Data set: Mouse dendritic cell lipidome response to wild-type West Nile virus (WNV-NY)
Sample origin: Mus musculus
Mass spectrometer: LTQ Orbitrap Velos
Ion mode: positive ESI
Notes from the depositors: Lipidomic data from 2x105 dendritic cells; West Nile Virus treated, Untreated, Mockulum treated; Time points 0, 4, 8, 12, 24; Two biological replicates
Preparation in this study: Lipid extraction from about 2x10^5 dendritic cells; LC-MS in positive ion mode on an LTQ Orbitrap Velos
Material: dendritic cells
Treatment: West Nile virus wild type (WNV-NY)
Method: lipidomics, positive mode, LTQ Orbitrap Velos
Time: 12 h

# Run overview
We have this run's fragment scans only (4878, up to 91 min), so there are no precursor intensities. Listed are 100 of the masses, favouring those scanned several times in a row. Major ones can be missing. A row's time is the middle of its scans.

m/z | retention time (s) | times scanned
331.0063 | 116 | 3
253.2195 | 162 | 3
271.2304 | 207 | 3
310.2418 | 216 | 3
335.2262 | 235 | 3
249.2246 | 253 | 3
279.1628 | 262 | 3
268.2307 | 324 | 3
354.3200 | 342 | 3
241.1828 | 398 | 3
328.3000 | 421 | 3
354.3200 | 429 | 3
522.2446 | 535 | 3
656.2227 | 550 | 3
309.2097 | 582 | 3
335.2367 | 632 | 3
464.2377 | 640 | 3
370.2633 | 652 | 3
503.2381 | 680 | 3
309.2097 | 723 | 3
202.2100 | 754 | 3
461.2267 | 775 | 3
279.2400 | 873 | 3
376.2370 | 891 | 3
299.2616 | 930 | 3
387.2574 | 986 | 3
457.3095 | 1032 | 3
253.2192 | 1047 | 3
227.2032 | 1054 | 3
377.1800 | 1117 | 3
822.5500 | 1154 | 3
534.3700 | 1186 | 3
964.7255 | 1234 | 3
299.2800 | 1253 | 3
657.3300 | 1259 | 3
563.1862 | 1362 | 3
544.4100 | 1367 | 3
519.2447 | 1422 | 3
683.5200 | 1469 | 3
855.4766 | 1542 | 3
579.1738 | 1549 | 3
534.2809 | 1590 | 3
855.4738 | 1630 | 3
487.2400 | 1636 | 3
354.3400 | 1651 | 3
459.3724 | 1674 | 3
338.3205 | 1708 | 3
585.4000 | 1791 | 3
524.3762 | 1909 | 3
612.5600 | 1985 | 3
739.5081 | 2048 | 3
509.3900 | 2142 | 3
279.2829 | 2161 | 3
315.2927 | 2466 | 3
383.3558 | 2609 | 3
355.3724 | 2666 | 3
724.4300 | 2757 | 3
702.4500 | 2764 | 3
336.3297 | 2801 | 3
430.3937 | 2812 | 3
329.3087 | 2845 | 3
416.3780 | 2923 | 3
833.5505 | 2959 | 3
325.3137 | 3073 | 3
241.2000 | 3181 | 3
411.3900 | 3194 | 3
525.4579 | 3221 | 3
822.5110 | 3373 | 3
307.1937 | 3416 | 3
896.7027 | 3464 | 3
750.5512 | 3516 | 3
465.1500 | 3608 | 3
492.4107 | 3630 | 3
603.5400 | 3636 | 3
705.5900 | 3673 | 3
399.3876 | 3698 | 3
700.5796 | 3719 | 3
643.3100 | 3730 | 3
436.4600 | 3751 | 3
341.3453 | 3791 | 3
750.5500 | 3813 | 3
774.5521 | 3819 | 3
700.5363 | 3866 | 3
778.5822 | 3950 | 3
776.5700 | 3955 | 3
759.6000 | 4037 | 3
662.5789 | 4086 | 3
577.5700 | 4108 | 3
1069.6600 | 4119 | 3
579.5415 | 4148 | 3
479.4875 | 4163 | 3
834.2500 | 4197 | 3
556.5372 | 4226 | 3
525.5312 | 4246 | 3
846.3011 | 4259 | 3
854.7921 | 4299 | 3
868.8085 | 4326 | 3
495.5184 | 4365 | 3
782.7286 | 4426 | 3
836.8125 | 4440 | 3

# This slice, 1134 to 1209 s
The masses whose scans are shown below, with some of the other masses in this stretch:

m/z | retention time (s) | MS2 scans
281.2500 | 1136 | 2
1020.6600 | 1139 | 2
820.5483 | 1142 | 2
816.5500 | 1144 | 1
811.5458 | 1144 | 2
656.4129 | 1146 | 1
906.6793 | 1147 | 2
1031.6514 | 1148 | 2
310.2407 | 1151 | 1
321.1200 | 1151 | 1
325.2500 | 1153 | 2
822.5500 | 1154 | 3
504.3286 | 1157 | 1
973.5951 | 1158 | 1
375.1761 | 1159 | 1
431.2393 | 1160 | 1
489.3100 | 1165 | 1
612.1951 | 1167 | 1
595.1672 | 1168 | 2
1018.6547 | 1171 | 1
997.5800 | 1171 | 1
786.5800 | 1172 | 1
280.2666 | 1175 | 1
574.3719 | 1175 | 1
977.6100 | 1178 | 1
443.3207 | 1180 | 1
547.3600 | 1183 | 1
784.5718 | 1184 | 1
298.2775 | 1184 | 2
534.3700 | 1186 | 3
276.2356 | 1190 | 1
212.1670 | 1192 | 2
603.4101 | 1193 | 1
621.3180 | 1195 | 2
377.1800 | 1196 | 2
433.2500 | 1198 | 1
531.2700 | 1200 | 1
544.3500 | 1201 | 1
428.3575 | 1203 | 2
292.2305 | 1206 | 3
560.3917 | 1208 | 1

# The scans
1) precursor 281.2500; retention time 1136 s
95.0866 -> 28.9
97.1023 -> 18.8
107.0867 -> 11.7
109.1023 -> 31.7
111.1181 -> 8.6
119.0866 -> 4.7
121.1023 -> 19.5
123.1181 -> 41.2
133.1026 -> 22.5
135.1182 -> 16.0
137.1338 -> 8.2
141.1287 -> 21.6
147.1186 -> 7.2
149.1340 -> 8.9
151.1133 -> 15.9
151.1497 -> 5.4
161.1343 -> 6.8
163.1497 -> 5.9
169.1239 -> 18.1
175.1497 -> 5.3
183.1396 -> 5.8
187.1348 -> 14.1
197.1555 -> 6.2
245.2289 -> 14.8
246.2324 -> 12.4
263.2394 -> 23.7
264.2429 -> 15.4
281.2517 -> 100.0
Tentative: FA 18:2 (C18H32O2, [M+H]+).
Peak formulas, by exact mass: 95.0866 = C7H11+; 97.1023 = C7H13+; 107.0867 = C8H11+; 109.1023 = C8H13+; 111.1181 = C8H15+; 119.0866 = C9H11+; 121.1023 = C9H13+; 123.1181 = C9H15+; 133.1026 = C10H13+; 135.1182 = C10H15+; 137.1338 = C10H17+; 147.1186 = C11H15+; 149.1340 = C11H17+; 151.1133 = C10H15O+; 151.1497 = C11H19+; 163.1497 = C12H19+; 169.1239 = C10H17O2+; 245.2289 = C18H29+; 263.2394 = C18H31O+; 281.2517 = C18H33O2+ (precursor)

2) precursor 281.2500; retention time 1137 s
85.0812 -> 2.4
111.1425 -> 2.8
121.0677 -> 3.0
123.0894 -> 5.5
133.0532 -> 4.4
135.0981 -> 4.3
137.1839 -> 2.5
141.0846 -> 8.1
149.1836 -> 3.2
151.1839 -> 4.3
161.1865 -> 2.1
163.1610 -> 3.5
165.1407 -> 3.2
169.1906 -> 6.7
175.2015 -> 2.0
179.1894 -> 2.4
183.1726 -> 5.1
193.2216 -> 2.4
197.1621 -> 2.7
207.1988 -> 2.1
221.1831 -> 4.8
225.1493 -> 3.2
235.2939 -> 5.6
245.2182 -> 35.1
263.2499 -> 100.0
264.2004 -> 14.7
Tentative composition C18H33O2+. This scan alone may not settle the call. Much of the strong signal is not assigned to this ion.

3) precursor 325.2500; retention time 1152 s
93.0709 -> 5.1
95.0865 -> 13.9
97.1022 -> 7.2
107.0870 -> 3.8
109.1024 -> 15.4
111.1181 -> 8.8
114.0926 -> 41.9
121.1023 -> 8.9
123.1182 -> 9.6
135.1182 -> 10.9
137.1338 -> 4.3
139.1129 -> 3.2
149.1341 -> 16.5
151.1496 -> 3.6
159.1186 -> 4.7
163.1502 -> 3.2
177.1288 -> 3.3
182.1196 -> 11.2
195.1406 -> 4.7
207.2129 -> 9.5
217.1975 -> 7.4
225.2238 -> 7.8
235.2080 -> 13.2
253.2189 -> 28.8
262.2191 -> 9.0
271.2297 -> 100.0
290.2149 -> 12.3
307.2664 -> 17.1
Neutral losses: H2O + NH3 to 290.2149. Fragments with one fitting formula: 111.1181 C8H15+, 97.1022 C7H13+. Tentative formulas, best first: C18H33N2O3+ 0.20. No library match.

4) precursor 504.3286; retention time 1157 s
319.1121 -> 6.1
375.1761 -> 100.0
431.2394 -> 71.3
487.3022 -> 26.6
Tentative composition C29H47NO4P+. Confidence 0.59.
Peak formulas, by exact mass: 319.1121 = C17H20O4P+; 375.1761 = C21H28O4P+; 431.2394 = C25H36O4P+; 487.3022 = C29H44O4P+
Candidates for C29H43O4P [M+NH4]+, with the chance of each: CC(C)(C)c1cc2c(c(C(C)(C)C)c1)OP(=O)(O)Oc1c(cc(C(C)(C)C)cc1C(C)(C)C)C2 0.47; not listed 0.53

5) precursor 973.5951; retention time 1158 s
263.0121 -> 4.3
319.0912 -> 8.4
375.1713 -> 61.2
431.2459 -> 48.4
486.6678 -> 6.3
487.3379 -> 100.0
C58H87O8P2+; most likely C29H43O4P as [2M+H]+. No structure assigned. Another ion of the same compound would help confirm this. Confidence 0.78.

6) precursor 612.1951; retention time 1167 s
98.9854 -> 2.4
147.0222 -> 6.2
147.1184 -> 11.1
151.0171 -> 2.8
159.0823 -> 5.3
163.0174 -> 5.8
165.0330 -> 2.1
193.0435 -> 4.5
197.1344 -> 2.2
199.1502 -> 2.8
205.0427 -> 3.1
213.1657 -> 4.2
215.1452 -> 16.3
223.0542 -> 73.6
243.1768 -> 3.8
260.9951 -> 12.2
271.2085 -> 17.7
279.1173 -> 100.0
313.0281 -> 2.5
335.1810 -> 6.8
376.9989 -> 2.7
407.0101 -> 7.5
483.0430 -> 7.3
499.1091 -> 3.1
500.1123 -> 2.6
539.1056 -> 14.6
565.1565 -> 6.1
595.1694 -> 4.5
Tentative formulas, best first: C22H34N3O17+ 0.27. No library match.

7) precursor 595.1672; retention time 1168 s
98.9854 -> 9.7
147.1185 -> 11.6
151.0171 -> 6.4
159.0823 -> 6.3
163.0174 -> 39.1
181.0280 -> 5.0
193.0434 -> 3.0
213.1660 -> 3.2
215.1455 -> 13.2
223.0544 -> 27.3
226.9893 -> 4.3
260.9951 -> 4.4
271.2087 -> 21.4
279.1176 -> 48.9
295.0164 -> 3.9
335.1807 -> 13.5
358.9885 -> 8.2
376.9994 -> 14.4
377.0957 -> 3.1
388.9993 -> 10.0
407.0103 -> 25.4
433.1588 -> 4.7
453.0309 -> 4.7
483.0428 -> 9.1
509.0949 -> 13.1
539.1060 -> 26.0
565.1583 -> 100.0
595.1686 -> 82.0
Neutral losses: CH2O to 565.1583, C4H8 to 539.1060. Tentative formulas, best first: C25H32NaO15+ 0.20. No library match.

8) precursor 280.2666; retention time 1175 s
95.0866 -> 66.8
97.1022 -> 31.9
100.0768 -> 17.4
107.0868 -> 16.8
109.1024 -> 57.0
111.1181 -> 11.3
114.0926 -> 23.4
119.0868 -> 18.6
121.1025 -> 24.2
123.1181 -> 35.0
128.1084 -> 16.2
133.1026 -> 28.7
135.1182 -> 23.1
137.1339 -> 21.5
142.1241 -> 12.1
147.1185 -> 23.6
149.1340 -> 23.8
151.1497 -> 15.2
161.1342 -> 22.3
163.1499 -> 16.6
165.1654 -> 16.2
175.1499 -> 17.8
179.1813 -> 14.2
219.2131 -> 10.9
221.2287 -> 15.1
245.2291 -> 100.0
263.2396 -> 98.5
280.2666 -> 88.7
Tentatively the lipid FA 18:2 amide (C18H33NO, [M+H]+). Confidence 0.59.
Peak formulas, by exact mass: 95.0866 = C7H11+; 97.1022 = C7H13+; 100.0768 = C5H10NO+; 107.0868 = C8H11+; 109.1024 = C8H13+; 111.1181 = C8H15+; 114.0926 = C6H12NO+; 119.0868 = C9H11+; 121.1025 = C9H13+; 123.1181 = C9H15+; 128.1084 = C7H14NO+; 133.1026 = C10H13+; 135.1182 = C10H15+; 137.1339 = C10H17+; 142.1241 = C8H16NO+; 147.1185 = C11H15+; 149.1340 = C11H17+; 151.1497 = C11H19+; 163.1499 = C12H19+; 165.1654 = C12H21+; 179.1813 = C13H23+; 219.2131 = C16H27+; 221.2287 = C16H29+; 245.2291 = C18H29+; 263.2396 = C18H31O+; 280.2666 = C18H34NO+ (precursor)

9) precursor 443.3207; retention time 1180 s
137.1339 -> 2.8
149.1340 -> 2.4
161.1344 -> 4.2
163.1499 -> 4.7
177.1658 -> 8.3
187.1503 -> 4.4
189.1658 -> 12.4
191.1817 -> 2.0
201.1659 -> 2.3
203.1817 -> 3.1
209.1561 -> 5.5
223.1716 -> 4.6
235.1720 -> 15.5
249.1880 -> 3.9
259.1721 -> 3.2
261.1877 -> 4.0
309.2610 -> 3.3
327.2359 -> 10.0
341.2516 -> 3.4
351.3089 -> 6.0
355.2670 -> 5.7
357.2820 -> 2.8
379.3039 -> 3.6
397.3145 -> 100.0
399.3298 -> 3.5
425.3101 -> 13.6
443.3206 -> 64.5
C28H43O4+; most likely C28H42O4 as [M+H]+. No structure assigned. Confidence 0.76.
Peak formulas, by exact mass: 161.1344 = C12H17+; 163.1499 = C12H19+; 177.1658 = C13H21+; 187.1503 = C14H19+; 189.1658 = C14H21+; 209.1561 = C13H21O2+; 223.1716 = C14H23O2+; 235.1720 = C15H23O2+; 261.1877 = C17H25O2+; 327.2359 = C22H31O2+; 351.3089 = C26H39+; 355.2670 = C24H35O2+; 397.3145 = C27H41O2+; 425.3101 = C28H41O3+; 443.3206 = C28H43O4+ (precursor)

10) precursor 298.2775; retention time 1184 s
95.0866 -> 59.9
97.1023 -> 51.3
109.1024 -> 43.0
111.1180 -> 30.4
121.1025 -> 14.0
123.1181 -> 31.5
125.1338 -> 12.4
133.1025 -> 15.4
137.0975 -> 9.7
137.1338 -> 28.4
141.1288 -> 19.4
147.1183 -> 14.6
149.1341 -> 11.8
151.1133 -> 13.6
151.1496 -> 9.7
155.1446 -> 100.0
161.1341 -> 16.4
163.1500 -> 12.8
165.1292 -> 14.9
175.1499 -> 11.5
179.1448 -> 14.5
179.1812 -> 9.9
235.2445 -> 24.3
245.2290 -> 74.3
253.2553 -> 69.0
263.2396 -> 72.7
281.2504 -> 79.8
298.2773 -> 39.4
Composition C18H36NO2+; not identified further. Confidence 1.00.
Peak formulas, by exact mass: 95.0866 = C7H11+; 97.1023 = C7H13+; 109.1024 = C8H13+; 111.1180 = C8H15+; 121.1025 = C9H13+; 123.1181 = C9H15+; 125.1338 = C9H17+; 133.1025 = C10H13+; 137.0975 = C9H13O+; 137.1338 = C10H17+; 141.1288 = C9H17O+; 147.1183 = C11H15+; 149.1341 = C11H17+; 151.1133 = C10H15O+; 151.1496 = C11H19+; 155.1446 = C10H19O+; 161.1341 = C12H17+; 163.1500 = C12H19+; 179.1812 = C13H23+; 235.2445 = C17H31+; 245.2290 = C18H29+; 253.2553 = C17H33O+; 263.2396 = C18H31O+; 281.2504 = C18H33O2+; 298.2773 = C18H36NO2+ (precursor)

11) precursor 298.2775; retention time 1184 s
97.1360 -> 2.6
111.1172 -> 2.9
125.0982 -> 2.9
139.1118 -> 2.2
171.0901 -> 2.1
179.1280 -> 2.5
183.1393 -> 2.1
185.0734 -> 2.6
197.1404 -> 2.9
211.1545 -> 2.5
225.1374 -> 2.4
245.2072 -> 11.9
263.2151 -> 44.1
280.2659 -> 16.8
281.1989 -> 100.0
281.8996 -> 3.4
Composition C18H36NO2+; not identified further. This scan alone may not settle the call. Much of the strong signal is not assigned to this ion.

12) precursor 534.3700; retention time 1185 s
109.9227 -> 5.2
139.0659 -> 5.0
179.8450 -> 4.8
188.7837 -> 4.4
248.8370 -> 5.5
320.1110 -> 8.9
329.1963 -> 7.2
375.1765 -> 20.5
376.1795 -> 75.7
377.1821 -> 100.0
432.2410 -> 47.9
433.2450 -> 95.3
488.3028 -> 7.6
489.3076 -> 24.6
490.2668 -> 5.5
Tentative formulas, best first: C27H52NO9+ 0.08. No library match.

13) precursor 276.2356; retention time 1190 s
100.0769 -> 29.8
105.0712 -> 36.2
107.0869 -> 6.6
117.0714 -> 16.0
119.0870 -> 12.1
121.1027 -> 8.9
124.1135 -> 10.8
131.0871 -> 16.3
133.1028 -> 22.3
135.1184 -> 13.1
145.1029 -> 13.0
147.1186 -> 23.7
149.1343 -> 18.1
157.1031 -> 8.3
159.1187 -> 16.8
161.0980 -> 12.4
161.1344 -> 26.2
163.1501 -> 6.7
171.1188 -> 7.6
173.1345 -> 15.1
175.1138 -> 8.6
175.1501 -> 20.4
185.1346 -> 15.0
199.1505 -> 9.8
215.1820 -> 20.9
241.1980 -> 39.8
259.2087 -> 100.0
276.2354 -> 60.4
C18H30NO+; most likely C18H29NO as [M+H]+. No structure assigned. Confidence 0.84.
Peak formulas, by exact mass: 100.0769 = C5H10NO+; 105.0712 = C8H9+; 107.0869 = C8H11+; 117.0714 = C9H9+; 119.0870 = C9H11+; 121.1027 = C9H13+; 124.1135 = C8H14N+; 131.0871 = C10H11+; 133.1028 = C10H13+; 135.1184 = C10H15+; 145.1029 = C11H13+; 147.1186 = C11H15+; 149.1343 = C11H17+; 159.1187 = C12H15+; 161.0980 = C11H13O+; 161.1344 = C12H17+; 163.1501 = C12H19+; 173.1345 = C13H17+; 175.1138 = C12H15O+; 175.1501 = C13H19+; 199.1505 = C15H19+; 215.1820 = C16H23+; 241.1980 = C18H25+; 259.2087 = C18H27O+; 276.2354 = C18H30NO+ (precursor)

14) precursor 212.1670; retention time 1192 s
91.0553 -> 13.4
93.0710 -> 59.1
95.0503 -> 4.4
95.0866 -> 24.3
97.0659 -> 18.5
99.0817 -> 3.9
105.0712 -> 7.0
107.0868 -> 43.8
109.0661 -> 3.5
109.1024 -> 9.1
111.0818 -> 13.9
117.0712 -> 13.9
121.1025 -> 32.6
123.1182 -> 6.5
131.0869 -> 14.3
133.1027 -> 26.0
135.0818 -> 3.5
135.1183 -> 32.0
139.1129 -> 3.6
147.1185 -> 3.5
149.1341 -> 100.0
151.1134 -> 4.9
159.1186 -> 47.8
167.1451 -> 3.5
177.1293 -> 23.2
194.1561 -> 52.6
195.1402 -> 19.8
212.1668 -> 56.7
Composition C12H22NO2+; not identified further. Confidence 0.92.
Peak formulas, by exact mass: 91.0553 = C7H7+; 93.0710 = C7H9+; 95.0503 = C6H7O+; 95.0866 = C7H11+; 97.0659 = C6H9O+; 105.0712 = C8H9+; 107.0868 = C8H11+; 109.1024 = C8H13+; 111.0818 = C7H11O+; 117.0712 = C9H9+; 121.1025 = C9H13+; 123.1182 = C9H15+; 131.0869 = C10H11+; 133.1027 = C10H13+; 135.1183 = C10H15+; 149.1341 = C11H17+; 151.1134 = C10H15O+; 159.1186 = C12H15+; 177.1293 = C12H17O+; 194.1561 = C12H20NO+; 195.1402 = C12H19O2+; 212.1668 = C12H22NO2+ (precursor)

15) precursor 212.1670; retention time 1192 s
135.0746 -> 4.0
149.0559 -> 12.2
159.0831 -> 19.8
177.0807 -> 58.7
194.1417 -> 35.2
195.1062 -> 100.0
Tentative composition C12H22NO2+. This scan alone may not settle the call. Much of the strong signal is not assigned to this ion.

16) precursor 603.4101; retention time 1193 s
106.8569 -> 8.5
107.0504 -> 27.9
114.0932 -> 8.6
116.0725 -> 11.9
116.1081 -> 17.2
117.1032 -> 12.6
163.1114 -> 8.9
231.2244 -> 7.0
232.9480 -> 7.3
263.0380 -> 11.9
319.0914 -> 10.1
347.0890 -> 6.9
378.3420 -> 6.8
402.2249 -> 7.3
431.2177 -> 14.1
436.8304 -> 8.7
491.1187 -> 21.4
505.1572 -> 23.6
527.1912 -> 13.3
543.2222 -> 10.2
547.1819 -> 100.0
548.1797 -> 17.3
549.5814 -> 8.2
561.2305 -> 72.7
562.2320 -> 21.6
Fragments with one fitting formula: 117.1032 C5H13N2O+, 116.0725 C5H10NO2+. Formula: undetermined. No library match.

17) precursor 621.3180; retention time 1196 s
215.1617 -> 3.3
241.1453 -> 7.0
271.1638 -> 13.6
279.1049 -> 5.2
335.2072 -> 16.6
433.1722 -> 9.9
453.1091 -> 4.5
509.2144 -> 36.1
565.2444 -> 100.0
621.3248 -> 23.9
Composition C33H51O7P2+; not identified further. This scan alone may not settle the call.

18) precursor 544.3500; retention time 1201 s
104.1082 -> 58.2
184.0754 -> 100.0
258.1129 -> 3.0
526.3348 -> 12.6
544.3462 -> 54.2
Likely the lipid LPC 20:4 (C28H50NO7P, [M+H]+). Confidence 0.88.
Peak formulas, by exact mass: 104.1082 = C5H14NO+; 184.0754 = C5H15NO4P+; 526.3348 = C28H49NO6P+; 544.3462 = C28H51NO7P+ (precursor)

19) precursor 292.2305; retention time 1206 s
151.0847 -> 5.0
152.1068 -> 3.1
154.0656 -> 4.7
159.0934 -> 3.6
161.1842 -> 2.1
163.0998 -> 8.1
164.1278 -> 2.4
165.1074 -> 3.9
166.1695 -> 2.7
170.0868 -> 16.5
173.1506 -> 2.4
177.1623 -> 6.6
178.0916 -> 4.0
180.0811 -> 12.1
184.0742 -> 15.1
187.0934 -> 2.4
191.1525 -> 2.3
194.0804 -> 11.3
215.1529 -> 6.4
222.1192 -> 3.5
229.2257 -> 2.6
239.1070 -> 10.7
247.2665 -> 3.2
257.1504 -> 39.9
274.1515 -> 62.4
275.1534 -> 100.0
Composition C18H30NO2+; not identified further. This scan alone may not settle the call. Much of the strong signal is not assigned to this ion.

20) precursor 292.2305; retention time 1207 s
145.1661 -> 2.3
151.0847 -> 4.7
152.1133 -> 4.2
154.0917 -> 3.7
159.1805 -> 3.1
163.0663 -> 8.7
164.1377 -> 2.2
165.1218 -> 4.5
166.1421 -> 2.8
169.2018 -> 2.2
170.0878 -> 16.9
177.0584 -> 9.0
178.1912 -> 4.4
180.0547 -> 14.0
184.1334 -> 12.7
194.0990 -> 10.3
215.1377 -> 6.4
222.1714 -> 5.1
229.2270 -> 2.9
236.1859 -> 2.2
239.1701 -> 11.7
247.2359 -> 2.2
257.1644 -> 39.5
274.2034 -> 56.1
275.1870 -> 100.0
Composition C18H30NO2+; not identified further. This scan alone may not settle the call. Much of the strong signal is not assigned to this ion.

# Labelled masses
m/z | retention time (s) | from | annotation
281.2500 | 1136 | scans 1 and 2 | tentatively FA 18:2 or an isomer, C18H32O2 [M+H]+
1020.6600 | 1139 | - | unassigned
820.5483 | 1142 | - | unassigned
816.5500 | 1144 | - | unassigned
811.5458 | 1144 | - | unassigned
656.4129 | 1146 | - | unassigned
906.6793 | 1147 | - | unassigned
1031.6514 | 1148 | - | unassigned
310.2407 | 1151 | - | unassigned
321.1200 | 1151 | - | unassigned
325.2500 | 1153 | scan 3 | unassigned
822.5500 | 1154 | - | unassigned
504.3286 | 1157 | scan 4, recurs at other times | tentatively C29H47NO4P+ (perhaps background, or a peak's tail)
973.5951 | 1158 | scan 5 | probably C29H43O4P [2M+H]+
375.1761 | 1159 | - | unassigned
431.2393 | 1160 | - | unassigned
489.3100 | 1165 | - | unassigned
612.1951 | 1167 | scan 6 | unassigned
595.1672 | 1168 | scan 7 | unassigned
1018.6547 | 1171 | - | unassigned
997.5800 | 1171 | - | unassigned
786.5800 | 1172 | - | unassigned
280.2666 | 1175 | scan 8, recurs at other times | tentatively FA 18:2 amide, C18H33NO [M+H]+ (perhaps background, or a peak's tail)
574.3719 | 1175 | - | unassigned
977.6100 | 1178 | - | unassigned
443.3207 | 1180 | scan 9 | probably C28H42O4 [M+H]+
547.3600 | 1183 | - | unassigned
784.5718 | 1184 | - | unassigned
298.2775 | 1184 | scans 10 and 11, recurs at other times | C18H36NO2+ (perhaps background, or a peak's tail)
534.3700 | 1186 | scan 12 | unassigned
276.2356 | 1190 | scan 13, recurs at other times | probably C18H29NO [M+H]+ (perhaps background, or a peak's tail)
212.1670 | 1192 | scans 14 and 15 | C12H22NO2+
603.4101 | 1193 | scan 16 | unassigned
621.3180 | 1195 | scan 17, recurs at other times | probably C33H51O7P2+ (perhaps background, or a peak's tail)
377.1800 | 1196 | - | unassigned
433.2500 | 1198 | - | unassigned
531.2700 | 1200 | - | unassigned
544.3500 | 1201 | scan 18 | likely LPC 20:4, C28H50NO7P [M+H]+
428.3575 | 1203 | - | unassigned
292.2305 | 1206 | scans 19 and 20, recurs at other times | probably C18H30NO2+ (the spectrum may be mixed) (perhaps background, or a peak's tail)
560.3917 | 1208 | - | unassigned